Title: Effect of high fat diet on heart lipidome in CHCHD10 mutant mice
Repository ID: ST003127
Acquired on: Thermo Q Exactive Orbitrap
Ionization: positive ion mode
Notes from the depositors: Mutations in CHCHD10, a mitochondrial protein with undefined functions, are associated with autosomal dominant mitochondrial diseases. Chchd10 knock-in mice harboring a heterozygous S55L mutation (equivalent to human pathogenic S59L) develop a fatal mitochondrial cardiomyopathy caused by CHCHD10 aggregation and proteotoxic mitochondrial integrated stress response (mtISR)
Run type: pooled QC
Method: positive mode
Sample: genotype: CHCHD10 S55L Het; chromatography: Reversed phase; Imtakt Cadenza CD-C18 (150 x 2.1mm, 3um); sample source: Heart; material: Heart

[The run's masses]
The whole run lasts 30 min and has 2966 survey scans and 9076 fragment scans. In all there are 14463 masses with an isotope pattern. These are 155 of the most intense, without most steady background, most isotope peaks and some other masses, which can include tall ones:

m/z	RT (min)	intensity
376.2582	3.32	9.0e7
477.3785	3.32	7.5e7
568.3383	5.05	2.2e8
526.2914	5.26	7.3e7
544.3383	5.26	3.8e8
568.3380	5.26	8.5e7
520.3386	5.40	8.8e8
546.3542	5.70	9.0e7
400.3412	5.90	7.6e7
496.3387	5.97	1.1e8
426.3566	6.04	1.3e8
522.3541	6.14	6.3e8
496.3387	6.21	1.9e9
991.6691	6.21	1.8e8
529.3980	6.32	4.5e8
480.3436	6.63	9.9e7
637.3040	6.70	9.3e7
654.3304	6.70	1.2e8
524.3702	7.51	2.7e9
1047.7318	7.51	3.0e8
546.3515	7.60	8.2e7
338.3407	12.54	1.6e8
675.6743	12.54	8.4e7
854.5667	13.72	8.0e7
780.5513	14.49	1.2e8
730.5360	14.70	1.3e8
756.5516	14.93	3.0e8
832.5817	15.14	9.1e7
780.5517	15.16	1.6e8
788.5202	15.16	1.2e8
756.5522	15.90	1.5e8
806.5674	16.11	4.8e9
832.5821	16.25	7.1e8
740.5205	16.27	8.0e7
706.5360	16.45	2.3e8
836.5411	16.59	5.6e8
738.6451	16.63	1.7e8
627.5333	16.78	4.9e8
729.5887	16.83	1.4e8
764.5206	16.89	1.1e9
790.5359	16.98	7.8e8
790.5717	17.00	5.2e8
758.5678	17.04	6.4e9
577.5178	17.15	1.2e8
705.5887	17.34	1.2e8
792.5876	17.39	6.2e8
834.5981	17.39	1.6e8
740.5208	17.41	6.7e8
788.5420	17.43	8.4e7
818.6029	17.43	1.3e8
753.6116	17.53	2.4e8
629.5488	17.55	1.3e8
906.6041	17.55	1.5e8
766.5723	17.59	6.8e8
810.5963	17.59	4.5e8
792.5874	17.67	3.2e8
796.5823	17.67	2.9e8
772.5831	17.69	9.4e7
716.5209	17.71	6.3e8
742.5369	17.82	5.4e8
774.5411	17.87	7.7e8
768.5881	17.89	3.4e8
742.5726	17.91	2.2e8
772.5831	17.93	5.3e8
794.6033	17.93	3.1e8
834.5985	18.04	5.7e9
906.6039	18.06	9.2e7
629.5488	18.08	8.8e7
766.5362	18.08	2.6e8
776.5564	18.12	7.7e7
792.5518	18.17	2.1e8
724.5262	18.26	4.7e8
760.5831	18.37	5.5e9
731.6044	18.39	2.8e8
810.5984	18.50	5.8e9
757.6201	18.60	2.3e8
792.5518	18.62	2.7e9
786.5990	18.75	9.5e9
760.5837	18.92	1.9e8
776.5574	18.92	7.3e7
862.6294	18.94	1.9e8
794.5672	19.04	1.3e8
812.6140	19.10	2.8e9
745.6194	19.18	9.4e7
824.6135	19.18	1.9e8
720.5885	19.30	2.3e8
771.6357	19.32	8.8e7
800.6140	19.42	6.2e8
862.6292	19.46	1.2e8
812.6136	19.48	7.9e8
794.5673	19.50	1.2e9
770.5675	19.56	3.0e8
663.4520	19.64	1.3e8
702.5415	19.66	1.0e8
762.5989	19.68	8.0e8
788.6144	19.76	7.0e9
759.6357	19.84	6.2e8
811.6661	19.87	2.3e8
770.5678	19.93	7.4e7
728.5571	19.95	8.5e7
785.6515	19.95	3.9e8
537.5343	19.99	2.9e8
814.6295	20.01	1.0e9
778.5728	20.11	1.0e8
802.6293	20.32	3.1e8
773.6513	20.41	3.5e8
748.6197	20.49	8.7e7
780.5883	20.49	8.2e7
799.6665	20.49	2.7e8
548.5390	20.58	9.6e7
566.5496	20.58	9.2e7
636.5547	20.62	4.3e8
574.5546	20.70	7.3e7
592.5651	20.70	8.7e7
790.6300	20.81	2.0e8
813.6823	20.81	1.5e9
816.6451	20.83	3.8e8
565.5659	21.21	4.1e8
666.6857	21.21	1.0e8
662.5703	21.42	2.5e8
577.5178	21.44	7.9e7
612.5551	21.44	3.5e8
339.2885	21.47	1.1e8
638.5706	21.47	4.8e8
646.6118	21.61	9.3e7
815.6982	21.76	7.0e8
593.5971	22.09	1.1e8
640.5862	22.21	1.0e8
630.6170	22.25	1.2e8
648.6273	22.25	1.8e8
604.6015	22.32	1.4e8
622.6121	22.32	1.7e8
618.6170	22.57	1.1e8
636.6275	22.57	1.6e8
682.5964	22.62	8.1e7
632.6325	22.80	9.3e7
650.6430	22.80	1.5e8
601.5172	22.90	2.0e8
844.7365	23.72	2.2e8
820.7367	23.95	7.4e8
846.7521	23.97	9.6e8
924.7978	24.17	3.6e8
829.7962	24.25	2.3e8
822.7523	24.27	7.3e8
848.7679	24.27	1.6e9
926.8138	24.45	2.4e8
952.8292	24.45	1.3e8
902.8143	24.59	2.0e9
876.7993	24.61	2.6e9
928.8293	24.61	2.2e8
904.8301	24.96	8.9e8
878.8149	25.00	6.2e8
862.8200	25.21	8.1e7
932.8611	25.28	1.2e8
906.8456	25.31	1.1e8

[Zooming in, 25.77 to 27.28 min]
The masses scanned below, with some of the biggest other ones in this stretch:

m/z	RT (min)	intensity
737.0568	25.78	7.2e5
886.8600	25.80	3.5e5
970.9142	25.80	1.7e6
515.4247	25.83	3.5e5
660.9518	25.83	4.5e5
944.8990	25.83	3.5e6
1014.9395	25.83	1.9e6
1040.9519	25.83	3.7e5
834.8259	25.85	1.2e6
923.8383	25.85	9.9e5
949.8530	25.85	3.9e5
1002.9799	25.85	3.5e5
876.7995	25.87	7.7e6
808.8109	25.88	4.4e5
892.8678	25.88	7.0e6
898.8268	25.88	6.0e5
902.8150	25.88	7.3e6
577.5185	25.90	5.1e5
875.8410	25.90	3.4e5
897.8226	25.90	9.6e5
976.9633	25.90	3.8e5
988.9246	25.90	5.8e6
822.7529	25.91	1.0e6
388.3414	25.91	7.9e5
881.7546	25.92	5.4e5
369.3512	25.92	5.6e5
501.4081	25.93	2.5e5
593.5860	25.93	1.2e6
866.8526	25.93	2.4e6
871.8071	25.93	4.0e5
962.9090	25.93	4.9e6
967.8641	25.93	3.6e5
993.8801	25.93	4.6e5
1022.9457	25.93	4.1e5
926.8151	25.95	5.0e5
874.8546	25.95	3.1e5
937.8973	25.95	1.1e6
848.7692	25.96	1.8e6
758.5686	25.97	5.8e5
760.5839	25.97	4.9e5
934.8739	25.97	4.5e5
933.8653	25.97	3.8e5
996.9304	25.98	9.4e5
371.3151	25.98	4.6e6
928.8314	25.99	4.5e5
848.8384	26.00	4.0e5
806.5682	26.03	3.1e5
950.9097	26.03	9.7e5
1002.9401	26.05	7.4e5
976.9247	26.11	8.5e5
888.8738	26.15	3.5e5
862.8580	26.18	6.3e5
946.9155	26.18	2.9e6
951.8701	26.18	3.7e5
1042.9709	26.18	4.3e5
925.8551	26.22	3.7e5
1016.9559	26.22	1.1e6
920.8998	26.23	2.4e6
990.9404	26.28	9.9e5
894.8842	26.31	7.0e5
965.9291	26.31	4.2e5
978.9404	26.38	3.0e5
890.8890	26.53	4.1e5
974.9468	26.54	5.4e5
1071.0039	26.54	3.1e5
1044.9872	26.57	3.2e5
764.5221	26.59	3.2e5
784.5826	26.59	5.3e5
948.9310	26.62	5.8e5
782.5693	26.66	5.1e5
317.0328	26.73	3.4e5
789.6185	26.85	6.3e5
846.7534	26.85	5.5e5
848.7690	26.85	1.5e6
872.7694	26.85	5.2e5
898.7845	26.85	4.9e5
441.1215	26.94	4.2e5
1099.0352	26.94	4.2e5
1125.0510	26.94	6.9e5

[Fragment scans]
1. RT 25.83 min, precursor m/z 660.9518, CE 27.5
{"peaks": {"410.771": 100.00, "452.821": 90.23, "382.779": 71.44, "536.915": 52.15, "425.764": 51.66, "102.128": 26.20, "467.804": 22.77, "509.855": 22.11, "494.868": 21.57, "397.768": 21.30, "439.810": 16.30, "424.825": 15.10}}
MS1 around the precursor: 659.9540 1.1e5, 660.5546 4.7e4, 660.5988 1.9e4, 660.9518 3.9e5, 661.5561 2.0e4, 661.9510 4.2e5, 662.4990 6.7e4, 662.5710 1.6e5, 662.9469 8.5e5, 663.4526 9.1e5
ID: Reads as inorganic or metal-containing ion. Confidence 0.80.

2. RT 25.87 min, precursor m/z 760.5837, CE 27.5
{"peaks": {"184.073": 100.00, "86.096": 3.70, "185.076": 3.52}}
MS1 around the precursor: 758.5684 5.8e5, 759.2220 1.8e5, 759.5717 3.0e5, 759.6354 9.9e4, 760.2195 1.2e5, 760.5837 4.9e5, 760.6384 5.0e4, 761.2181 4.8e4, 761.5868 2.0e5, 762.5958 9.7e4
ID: phosphatidylcholine; PC 34:1; C42H82NO8P; [M+H]+. Sum composition; the individual chains are not resolved.

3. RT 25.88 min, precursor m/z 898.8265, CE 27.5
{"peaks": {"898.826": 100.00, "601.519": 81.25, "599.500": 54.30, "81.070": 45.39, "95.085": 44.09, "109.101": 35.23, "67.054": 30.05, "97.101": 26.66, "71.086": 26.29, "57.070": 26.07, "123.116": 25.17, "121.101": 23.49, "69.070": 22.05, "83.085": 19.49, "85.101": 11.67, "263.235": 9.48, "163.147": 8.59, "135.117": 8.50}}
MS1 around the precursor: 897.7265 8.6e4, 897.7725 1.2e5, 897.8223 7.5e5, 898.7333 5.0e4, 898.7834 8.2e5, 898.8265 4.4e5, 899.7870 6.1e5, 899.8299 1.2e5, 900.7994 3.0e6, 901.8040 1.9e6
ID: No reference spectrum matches. No formula scored well. Low-mass fragments fit 163.147 C12H19+, 135.117 C10H15+, 123.116 C9H15+, 121.101 C9H13+, 109.101 C8H13+, 97.101 C7H13+, 95.085 C7H11+, 85.101 C6H13+, 83.085 C6H11+, 81.070 C6H9+, 71.086 C5H11+, 69.070 C5H9+, 67.054 C5H7+, 57.070 C4H9+. The spectrum may be mixed.

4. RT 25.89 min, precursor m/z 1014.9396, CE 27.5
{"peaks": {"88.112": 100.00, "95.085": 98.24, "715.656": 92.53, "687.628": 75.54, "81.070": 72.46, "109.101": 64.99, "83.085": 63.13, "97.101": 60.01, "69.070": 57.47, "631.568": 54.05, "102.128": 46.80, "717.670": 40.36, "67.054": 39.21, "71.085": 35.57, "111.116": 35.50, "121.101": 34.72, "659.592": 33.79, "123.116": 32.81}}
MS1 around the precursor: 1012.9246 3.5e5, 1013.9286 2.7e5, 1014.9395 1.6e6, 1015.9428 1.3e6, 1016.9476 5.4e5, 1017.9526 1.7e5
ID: Composition C65H124NO6+; not identified further. Confidence 0.99.
Peaks:
67.054 C5H7+
69.070 C5H9+
71.085 C5H11+
81.070 C6H9+
83.085 C6H11+
95.085 C7H11+
97.101 C7H13+
109.101 C8H13+
111.116 C8H15+
121.101 C9H13+
123.116 C9H15+
687.628 C45H83O4+
715.656 C47H87O4+

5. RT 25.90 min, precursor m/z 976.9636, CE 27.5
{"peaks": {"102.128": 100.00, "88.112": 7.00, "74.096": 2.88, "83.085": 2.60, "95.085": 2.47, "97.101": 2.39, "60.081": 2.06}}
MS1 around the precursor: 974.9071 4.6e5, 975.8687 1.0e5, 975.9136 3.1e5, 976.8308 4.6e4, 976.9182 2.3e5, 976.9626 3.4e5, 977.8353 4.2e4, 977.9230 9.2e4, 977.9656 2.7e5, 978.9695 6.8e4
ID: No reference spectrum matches. No formula scored well. Low-mass fragments fit 102.128 C6H16N+, 88.112 C5H14N+.

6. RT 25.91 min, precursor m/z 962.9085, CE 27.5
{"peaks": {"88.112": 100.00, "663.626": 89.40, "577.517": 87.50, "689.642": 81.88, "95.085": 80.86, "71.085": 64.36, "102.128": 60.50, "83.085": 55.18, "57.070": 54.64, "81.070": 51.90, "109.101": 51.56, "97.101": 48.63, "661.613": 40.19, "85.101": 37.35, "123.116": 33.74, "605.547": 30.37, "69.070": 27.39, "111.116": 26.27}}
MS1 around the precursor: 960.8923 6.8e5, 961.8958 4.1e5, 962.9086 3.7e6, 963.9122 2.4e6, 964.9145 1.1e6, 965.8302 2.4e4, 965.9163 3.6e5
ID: Composition C61H120NO6+; not identified further. Confidence 0.99. Likely class: Glycerolipids.
Peaks:
57.070 C4H9+
69.070 C5H9+
71.085 C5H11+
81.070 C6H9+
83.085 C6H11+
85.101 C6H13+
95.085 C7H11+
97.101 C7H13+
109.101 C8H13+
111.116 C8H15+
123.116 C9H15+
577.517 C37H69O4+
605.547 C39H73O4+
661.613 C43H81O4+
663.626 C43H83O4+
689.642 C45H85O4+

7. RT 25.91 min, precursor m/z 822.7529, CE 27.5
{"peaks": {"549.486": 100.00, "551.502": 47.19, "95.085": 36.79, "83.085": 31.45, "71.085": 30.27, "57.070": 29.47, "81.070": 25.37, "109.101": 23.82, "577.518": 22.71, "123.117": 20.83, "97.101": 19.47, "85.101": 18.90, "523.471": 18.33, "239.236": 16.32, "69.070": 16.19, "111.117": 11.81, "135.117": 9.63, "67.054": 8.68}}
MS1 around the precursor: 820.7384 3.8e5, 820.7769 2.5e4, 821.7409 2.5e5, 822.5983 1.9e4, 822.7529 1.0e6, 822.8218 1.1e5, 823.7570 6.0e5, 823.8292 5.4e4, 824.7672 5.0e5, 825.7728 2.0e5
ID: triacylglycerol; TG 48:1; C51H96O6; [M+NH4]+.
Peaks:
57.070 C4H9+
67.054 C5H7+
69.070 C5H9+
71.085 C5H11+
81.070 C6H9+
83.085 C6H11+
85.101 C6H13+
95.085 C7H11+
97.101 C7H13+
109.101 C8H13+
111.117 C8H15+
123.117 C9H15+
135.117 C10H15+
239.236 C16H31O+
523.471 C33H63O4+
549.486 C35H65O4+
551.502 C35H67O4+
577.518 C37H69O4+

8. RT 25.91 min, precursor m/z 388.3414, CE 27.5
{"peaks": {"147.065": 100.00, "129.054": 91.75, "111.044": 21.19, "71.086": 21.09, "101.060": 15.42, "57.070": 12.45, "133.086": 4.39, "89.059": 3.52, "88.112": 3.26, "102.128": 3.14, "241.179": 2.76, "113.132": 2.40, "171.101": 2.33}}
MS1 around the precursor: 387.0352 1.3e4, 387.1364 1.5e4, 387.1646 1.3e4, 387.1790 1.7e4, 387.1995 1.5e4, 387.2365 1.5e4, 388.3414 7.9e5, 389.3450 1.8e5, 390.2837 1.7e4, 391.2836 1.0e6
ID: Composition C22H46NO4+; not identified further. Confidence 1.00.
Peaks:
57.070 C4H9+
71.086 C5H11+
101.060 C5H9O2+
111.044 C6H7O2+
129.054 C6H9O3+
147.065 C6H11O4+

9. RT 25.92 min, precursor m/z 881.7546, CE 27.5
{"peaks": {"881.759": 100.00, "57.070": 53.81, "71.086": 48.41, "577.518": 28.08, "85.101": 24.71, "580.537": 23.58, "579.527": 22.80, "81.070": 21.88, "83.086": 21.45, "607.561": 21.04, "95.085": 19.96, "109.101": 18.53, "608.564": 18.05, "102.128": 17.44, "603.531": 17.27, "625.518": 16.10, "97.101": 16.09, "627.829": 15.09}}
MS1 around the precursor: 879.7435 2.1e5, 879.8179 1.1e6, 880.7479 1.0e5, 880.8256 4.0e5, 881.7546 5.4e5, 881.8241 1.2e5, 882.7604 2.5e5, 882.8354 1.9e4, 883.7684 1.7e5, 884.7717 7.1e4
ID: Best ion formula, uncertain: C55H102NaO6+.
Peaks:
57.070 C4H9+
71.086 C5H11+
81.070 C6H9+
83.086 C6H11+
85.101 C6H13+
95.085 C7H11+
97.101 C7H13+
109.101 C8H13+
603.531 C37H72NaO4+
607.561 C37H76NaO4+
625.518 C39H70NaO4+
881.759 C55H102NaO6+ (precursor)

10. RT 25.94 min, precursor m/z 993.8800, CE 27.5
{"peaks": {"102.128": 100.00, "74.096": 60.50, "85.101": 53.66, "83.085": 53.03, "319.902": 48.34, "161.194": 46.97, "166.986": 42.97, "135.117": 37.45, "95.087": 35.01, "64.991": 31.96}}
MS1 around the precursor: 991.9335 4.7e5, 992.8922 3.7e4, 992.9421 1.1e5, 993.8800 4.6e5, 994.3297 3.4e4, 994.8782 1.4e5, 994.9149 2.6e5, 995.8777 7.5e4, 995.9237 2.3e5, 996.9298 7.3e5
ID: Composition C63H118NaO6+; not identified further. This ion alone may not settle the call. Much of the strong signal is not assigned to this ion.

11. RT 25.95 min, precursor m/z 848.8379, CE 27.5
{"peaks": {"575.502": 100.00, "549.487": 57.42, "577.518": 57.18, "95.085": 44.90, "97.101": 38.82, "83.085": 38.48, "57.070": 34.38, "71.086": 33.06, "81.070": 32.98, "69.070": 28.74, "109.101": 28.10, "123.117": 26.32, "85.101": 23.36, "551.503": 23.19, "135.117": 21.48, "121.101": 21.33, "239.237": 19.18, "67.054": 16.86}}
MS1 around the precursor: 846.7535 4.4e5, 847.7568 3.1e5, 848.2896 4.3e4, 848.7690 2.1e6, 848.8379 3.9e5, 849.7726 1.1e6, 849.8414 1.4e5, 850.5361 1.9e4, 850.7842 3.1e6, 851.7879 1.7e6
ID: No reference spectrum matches. No formula scored well. Low-mass fragments fit 135.117 C10H15+, 123.117 C9H15+, 121.101 C9H13+, 109.101 C8H13+, 97.101 C7H13+, 95.085 C7H11+, 85.101 C6H13+, 83.085 C6H11+, 81.070 C6H9+, 71.086 C5H11+, 69.070 C5H9+, 67.054 C5H7+, 57.070 C4H9+. The spectrum may be mixed.

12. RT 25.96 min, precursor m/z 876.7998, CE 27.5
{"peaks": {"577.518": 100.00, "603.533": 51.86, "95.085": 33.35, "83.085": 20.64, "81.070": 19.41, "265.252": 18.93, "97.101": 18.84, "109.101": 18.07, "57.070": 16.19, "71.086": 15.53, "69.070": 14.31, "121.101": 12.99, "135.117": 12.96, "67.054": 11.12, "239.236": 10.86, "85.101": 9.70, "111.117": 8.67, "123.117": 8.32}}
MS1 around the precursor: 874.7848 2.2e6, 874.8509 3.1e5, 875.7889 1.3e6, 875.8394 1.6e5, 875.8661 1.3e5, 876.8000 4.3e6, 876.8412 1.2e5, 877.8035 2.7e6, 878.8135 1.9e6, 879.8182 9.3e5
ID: [M+NH4]+ of TG 52:2, C55H102O6 (rule-based lipid annotation).
Peaks:
57.070 C4H9+
67.054 C5H7+
69.070 C5H9+
71.086 C5H11+
81.070 C6H9+
83.085 C6H11+
85.101 C6H13+
95.085 C7H11+
97.101 C7H13+
109.101 C8H13+
111.117 C8H15+
121.101 C9H13+
123.117 C9H15+
135.117 C10H15+
239.236 C16H31O+
265.252 C18H33O+
577.518 C37H69O4+
603.533 C39H71O4+

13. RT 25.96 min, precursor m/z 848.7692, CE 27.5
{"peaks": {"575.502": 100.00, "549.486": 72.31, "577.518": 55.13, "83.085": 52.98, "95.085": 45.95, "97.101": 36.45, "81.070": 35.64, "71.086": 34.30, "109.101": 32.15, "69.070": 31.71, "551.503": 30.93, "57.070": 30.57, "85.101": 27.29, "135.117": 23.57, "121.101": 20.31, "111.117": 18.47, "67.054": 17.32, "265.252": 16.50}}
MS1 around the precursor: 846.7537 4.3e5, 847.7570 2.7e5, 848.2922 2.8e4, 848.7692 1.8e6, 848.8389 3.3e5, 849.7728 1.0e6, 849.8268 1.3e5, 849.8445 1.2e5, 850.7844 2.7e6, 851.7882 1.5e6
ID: [M+NH4]+ of TG 50:2, C53H98O6 (rule-based lipid annotation). Sum composition; the individual chains are not resolved.
Peaks:
57.070 C4H9+
67.054 C5H7+
69.070 C5H9+
71.086 C5H11+
81.070 C6H9+
83.085 C6H11+
85.101 C6H13+
95.085 C7H11+
97.101 C7H13+
109.101 C8H13+
111.117 C8H15+
121.101 C9H13+
135.117 C10H15+
265.252 C18H33O+
549.486 C35H65O4+
551.503 C35H67O4+
575.502 C37H67O4+
577.518 C37H69O4+

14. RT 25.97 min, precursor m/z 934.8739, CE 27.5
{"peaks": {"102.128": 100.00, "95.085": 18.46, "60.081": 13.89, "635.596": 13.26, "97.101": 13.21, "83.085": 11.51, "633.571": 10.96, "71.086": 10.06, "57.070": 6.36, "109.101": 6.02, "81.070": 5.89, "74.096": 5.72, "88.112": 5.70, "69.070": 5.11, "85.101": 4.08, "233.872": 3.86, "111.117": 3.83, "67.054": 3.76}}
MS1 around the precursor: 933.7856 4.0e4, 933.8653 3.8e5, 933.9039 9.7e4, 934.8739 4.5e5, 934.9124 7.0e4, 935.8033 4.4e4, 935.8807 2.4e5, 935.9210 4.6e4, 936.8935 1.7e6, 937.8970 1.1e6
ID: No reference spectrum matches. No formula scored well. Low-mass fragments fit 109.101 C8H13+, 102.128 C6H16N+, 97.101 C7H13+, 95.085 C7H11+, 88.112 C5H14N+, 83.085 C6H11+, 81.070 C6H9+, 74.096 C4H12N+, 71.086 C5H11+, 69.070 C5H9+, 60.081 C3H10N+, 57.070 C4H9+.

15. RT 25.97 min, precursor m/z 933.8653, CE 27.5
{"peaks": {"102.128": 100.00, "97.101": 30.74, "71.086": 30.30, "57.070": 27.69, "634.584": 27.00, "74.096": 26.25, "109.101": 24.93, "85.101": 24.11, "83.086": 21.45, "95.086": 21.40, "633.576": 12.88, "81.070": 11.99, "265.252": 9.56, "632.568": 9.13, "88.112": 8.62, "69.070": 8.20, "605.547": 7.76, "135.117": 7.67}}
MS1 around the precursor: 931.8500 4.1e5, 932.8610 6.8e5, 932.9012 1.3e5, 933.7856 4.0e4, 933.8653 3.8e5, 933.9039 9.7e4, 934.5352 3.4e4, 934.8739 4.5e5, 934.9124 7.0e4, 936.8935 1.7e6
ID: Composition C59H114NO6+; not identified further. Confidence 0.96. Likely class: Glycerolipids. What was isolated is the M+1 isotope of that ion.

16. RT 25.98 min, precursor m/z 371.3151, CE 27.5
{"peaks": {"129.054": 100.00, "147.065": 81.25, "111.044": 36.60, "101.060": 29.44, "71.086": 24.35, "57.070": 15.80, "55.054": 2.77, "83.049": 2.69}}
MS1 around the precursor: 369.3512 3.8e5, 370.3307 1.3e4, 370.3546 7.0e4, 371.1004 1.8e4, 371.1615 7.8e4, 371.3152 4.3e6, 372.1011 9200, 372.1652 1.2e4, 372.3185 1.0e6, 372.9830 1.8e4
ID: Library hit: Di(2-ethylhexyl) adipate; C22H42O4; [M+H]+; CCCCC(CC)COC(=O)CCCCC(=O)OCC(CC)CCCC.
Peaks:
55.054 C4H7+
57.070 C4H9+
71.086 C5H11+
101.060 C5H9O2+
111.044 C6H7O2+
129.054 C6H9O3+
147.065 C6H11O4+

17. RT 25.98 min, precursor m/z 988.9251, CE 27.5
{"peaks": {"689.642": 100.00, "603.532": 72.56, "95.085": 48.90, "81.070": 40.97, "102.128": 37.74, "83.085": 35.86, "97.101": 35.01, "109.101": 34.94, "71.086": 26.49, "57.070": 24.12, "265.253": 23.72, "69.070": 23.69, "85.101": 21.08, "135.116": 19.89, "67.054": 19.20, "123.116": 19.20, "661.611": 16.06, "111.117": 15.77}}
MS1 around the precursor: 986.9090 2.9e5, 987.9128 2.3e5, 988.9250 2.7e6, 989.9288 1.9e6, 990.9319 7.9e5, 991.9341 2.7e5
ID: Composition C63H122NO6+; not identified further. Confidence 1.00. Likely class: Glycerolipids.
Peaks:
57.070 C4H9+
67.054 C5H7+
69.070 C5H9+
71.086 C5H11+
81.070 C6H9+
83.085 C6H11+
85.101 C6H13+
95.085 C7H11+
97.101 C7H13+
109.101 C8H13+
111.117 C8H15+
123.116 C9H15+
135.116 C10H15+
265.253 C18H33O+
603.532 C39H71O4+
661.611 C43H81O4+
689.642 C45H85O4+

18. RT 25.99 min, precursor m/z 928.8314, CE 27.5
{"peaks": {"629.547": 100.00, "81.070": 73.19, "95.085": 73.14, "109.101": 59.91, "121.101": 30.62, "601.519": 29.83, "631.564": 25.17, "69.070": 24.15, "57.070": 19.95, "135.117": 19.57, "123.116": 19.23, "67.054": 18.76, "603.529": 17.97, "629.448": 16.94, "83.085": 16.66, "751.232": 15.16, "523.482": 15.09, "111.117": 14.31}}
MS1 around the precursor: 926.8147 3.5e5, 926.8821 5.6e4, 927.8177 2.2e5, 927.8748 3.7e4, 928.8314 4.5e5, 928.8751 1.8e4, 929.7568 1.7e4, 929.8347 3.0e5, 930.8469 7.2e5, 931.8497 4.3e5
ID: [M+NH4]+ of TG 56:4, C59H106O6 (rule-based lipid annotation).
Peaks:
57.070 C4H9+
67.054 C5H7+
69.070 C5H9+
81.070 C6H9+
83.085 C6H11+
95.085 C7H11+
109.101 C8H13+
111.117 C8H15+
121.101 C9H13+
123.116 C9H15+
135.117 C10H15+
601.519 C39H69O4+
631.564 C41H75O4+

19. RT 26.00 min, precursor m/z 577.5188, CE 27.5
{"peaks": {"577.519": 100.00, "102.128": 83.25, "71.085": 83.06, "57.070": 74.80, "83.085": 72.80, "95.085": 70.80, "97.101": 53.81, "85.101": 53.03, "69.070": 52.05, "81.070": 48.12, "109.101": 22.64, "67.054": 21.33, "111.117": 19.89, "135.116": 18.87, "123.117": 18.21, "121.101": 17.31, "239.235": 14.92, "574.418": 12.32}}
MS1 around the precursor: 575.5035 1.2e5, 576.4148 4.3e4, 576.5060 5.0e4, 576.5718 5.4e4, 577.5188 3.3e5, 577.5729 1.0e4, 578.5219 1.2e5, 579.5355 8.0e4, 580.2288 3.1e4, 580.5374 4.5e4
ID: Composition C37H69O4+; not identified further. Confidence 1.00. Likely class: Glycerolipids.
Peaks:
57.070 C4H9+
67.054 C5H7+
69.070 C5H9+
71.085 C5H11+
81.070 C6H9+
83.085 C6H11+
85.101 C6H13+
95.085 C7H11+
97.101 C7H13+
109.101 C8H13+
111.117 C8H15+
121.101 C9H13+
123.117 C9H15+
135.116 C10H15+
577.519 C37H69O4+ (precursor)

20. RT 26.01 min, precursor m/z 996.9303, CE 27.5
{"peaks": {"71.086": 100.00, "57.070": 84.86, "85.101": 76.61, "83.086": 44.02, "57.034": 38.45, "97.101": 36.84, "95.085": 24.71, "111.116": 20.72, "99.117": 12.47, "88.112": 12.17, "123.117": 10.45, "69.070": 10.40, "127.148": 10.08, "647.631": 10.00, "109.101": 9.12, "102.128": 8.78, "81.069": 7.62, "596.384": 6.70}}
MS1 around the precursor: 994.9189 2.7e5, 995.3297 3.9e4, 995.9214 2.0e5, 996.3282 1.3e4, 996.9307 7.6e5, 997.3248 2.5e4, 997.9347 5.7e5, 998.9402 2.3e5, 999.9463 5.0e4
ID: Best ion formula, uncertain: C65H122NO5+. This ion alone may not settle the call. Confidence 0.82.
Peaks:
57.034 C3H5O+
57.070 C4H9+
69.070 C5H9+
71.086 C5H11+
81.069 C6H9+
83.086 C6H11+
85.101 C6H13+
88.112 C5H14N+
95.085 C7H11+
97.101 C7H13+
99.117 C7H15+
102.128 C6H16N+
109.101 C8H13+
111.116 C8H15+
123.117 C9H15+
127.148 C9H19+
647.631 C43H83O3+

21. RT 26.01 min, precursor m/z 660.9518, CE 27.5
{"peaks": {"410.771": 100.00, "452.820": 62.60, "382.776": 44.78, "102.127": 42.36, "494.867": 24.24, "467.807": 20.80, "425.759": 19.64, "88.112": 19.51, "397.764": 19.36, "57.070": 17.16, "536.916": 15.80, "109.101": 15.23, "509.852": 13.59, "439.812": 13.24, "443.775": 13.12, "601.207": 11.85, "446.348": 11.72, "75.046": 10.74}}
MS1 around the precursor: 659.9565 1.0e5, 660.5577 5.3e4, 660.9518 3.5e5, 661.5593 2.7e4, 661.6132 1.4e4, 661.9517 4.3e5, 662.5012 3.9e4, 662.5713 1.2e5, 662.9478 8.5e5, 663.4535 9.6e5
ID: Reads as inorganic or metal-containing ion. Confidence 0.80.

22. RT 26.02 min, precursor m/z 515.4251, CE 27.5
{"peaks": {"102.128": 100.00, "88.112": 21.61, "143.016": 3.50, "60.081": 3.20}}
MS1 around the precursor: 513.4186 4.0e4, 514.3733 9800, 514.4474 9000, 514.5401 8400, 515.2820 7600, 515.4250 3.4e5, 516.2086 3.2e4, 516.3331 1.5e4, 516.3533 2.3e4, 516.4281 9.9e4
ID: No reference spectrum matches. No formula scored well. Low-mass fragments fit 102.128 C6H16N+, 88.112 C5H14N+.

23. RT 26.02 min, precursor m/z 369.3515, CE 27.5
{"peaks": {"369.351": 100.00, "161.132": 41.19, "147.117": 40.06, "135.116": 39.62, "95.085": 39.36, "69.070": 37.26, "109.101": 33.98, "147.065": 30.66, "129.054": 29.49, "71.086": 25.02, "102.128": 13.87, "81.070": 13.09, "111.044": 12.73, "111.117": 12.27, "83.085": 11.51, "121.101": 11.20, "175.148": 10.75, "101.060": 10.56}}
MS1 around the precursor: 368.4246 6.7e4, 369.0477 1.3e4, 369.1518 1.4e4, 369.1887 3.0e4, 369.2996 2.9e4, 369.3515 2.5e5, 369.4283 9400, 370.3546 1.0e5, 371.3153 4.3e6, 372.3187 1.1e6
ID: Tentatively 5-beta-cholestan-3-beta,6-beta-diol, CC(C)CCCC(C)C1CCC2C3CC(O)C4CC(O)CCC4(C)C3CCC12C or a related isomer (C27H48O2, [M+H-2H2O]+). Confidence 0.65.
Peaks:
69.070 C5H9+
71.086 C5H11+
81.070 C6H9+
83.085 C6H11+
95.085 C7H11+
109.101 C8H13+
111.117 C8H15+
121.101 C9H13+
135.116 C10H15+
147.117 C11H15+
161.132 C12H17+
175.148 C13H19+
369.351 C27H45+ (precursor)

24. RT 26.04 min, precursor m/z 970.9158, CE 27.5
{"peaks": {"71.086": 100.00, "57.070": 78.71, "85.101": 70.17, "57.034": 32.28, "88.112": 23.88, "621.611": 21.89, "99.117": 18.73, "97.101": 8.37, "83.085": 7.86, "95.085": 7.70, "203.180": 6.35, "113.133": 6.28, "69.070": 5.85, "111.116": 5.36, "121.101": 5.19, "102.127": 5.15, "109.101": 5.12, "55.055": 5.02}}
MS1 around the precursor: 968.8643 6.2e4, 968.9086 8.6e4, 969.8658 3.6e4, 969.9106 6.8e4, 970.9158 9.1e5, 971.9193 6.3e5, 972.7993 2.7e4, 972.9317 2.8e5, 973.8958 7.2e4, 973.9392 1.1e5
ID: Best ion formula, uncertain: C63H120NO5+. This ion alone may not settle the call. Confidence 0.56.
Peaks:
55.055 C4H7+
57.034 C3H5O+
57.070 C4H9+
69.070 C5H9+
71.086 C5H11+
83.085 C6H11+
85.101 C6H13+
88.112 C5H14N+
95.085 C7H11+
97.101 C7H13+
99.117 C7H15+
102.127 C6H16N+
109.101 C8H13+
111.116 C8H15+
113.133 C8H17+
121.101 C9H13+
203.180 C15H23+

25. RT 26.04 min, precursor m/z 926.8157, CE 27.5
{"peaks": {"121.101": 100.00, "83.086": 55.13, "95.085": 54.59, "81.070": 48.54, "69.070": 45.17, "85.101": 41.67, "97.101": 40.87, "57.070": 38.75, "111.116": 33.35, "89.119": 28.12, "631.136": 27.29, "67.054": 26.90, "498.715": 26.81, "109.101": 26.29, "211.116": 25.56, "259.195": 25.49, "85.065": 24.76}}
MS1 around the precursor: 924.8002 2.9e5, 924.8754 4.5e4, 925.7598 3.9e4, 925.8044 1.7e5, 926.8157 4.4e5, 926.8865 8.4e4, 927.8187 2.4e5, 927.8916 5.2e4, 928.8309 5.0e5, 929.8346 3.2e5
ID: Likely formula C59H104O6 ([M+NH4]+, ion C59H108NO6+). Confidence 0.99.
Peaks:
57.070 C4H9+
67.054 C5H7+
69.070 C5H9+
81.070 C6H9+
83.086 C6H11+
85.065 C5H9O+
85.101 C6H13+
95.085 C7H11+
97.101 C7H13+
109.101 C8H13+
111.116 C8H15+
121.101 C9H13+

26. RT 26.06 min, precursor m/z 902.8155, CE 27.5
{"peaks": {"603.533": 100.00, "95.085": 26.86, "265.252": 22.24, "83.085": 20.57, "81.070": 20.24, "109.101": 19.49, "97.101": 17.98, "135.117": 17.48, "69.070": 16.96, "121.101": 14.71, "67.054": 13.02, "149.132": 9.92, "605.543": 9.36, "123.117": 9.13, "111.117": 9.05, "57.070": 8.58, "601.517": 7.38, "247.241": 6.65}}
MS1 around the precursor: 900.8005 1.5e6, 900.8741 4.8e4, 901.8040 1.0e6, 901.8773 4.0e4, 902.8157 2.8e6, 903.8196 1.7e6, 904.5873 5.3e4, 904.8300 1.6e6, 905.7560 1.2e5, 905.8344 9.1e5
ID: Lipid: TG 54:3 (C57H104O6, [M+NH4]+). Sum composition; the individual chains are not resolved.
Peaks:
57.070 C4H9+
67.054 C5H7+
69.070 C5H9+
81.070 C6H9+
83.085 C6H11+
95.085 C7H11+
97.101 C7H13+
109.101 C8H13+
111.117 C8H15+
121.101 C9H13+
123.117 C9H15+
135.117 C10H15+
149.132 C11H17+
247.241 C18H31+
265.252 C18H33O+
601.517 C39H69O4+
603.533 C39H71O4+

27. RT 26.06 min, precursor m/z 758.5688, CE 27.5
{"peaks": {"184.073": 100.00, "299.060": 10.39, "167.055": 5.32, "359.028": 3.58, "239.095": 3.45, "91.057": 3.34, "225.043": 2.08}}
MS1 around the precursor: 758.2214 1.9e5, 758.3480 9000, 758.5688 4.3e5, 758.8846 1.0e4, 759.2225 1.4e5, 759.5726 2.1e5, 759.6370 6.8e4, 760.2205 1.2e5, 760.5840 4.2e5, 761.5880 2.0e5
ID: Fragments are those of a phosphatidylcholine. Mass fits PC 34:2, C42H80NO8P, as [M+H]+.

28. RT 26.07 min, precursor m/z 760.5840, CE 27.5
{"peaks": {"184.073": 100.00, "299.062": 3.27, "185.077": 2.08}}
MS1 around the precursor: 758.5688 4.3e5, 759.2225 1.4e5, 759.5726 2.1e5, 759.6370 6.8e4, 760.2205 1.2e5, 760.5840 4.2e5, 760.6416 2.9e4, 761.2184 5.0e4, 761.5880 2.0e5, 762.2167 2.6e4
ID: PC 34:1, C42H82NO8P, [M+H]+; phosphatidylcholine by its class-specific fragments.

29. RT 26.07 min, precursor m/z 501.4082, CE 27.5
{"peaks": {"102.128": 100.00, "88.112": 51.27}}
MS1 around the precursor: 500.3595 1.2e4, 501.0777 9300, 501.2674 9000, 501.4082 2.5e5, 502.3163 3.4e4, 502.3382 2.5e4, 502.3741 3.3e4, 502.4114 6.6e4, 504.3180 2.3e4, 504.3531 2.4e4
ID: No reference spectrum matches. No formula scored well. Low-mass fragments fit 102.128 C6H16N+, 88.112 C5H14N+.

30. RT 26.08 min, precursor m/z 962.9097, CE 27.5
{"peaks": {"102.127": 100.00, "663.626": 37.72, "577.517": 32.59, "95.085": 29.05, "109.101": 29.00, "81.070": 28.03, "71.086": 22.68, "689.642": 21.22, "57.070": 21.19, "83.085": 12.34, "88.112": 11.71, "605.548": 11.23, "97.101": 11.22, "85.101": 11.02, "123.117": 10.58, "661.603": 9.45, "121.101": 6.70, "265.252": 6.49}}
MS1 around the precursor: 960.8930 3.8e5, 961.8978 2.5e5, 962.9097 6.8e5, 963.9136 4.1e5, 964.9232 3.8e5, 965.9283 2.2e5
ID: Composition C61H120NO6+; not identified further. Confidence 0.99. Likely class: Glycerolipids.
Peaks:
57.070 C4H9+
71.086 C5H11+
81.070 C6H9+
83.085 C6H11+
85.101 C6H13+
95.085 C7H11+
97.101 C7H13+
109.101 C8H13+
121.101 C9H13+
123.117 C9H15+
265.252 C18H33O+
577.517 C37H69O4+
605.548 C39H73O4+
663.626 C43H83O4+
689.642 C45H85O4+

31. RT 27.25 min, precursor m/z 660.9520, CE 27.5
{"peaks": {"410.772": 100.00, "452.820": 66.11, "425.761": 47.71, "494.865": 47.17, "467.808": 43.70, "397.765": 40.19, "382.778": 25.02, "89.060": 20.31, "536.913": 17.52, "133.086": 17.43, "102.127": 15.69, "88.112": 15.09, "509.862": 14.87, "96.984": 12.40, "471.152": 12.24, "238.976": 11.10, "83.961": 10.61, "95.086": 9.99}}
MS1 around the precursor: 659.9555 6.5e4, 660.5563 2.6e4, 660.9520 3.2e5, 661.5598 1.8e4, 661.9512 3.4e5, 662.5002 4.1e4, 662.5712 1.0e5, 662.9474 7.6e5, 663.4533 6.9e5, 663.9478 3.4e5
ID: Reads as inorganic or metal-containing ion. Confidence 0.80.

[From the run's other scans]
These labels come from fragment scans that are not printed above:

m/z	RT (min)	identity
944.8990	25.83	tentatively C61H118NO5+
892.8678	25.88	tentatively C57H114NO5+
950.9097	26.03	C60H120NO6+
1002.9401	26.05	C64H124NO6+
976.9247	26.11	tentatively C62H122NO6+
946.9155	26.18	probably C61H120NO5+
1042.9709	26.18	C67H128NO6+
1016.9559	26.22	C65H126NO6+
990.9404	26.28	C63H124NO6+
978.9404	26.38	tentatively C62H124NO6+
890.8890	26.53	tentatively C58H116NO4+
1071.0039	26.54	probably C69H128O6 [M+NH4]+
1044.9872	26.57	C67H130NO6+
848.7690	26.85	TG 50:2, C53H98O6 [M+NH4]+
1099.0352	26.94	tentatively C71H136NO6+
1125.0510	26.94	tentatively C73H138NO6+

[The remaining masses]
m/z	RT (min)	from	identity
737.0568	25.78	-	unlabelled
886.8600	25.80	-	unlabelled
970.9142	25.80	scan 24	tentatively C63H120NO5+
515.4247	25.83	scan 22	unlabelled
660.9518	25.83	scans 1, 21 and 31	probably an inorganic or metal-containing ion
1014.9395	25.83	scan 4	C65H124NO6+
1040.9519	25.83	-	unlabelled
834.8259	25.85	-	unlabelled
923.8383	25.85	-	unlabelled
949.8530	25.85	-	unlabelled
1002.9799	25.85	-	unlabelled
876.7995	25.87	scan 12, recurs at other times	TG 52:2, C55H102O6 [M+NH4]+ (perhaps background, or a peak's tail)
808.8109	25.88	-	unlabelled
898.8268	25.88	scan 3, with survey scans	probably an isotope peak of 897.8226
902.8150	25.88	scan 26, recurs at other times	TG 54:3, C57H104O6 [M+NH4]+ (perhaps background, or a peak's tail)
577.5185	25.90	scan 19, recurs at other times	C37H69O4+ (perhaps background, or a peak's tail)
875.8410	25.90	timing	probably [M+H]+ of the molecule that gives 892.8678 (tentatively C57H110O5)
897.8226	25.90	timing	probably [M+Na]+ of the molecule that gives 892.8678 (tentatively C57H110O5)
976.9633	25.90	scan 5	unlabelled
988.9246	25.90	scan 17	C63H122NO6+
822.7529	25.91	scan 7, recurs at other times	TG 48:1, C51H96O6 [M+NH4]+ (perhaps background, or a peak's tail)
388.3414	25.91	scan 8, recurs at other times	C22H46NO4+ (perhaps background, or a peak's tail)
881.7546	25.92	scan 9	tentatively C55H102NaO6+
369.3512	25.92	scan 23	tentatively 5-beta-cholestan-3-beta,6-beta-diol or an isomer, C27H48O2 [M+H-2H2O]+
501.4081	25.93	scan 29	unlabelled
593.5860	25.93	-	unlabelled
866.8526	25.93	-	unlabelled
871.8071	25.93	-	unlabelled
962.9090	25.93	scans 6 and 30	C61H120NO6+
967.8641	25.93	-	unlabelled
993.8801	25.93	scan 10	probably C63H118NaO6+ (the spectrum may be mixed)
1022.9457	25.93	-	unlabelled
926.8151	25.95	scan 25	probably C59H104O6 [M+NH4]+
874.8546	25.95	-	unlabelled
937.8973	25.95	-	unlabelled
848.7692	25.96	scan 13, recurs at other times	TG 50:2, C53H98O6 [M+NH4]+ (perhaps background, or a peak's tail)
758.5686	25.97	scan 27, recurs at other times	PC 34:2, C42H80NO8P [M+H]+ (perhaps background, or a peak's tail)
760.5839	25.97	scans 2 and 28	PC 34:1, C42H82NO8P [M+H]+
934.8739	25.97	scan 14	unlabelled
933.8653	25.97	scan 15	perhaps an isotope peak of C59H114NO6+
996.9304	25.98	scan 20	tentatively C65H122NO5+
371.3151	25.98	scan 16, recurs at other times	putatively Di(2-ethylhexyl) adipate, C22H42O4 [M+H]+, usually a lab contaminant (perhaps background, or a peak's tail)
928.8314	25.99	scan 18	TG 56:4, C59H106O6 [M+NH4]+
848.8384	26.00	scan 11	unlabelled
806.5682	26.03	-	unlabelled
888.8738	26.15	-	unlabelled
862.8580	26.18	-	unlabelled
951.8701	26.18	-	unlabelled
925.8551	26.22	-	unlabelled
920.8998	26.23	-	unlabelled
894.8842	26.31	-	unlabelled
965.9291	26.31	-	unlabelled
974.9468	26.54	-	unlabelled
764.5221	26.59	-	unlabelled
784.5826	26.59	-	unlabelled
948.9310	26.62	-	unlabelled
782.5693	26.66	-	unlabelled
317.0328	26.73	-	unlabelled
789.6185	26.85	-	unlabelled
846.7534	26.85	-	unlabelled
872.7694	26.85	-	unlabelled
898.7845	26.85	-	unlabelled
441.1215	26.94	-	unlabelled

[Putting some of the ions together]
- At 25.88 min, 3 masses probably come from one molecule, C57H110O5: 892.8678 [M+NH4]+, 875.8410 [M+H]+ and 897.8226 [M+Na]+.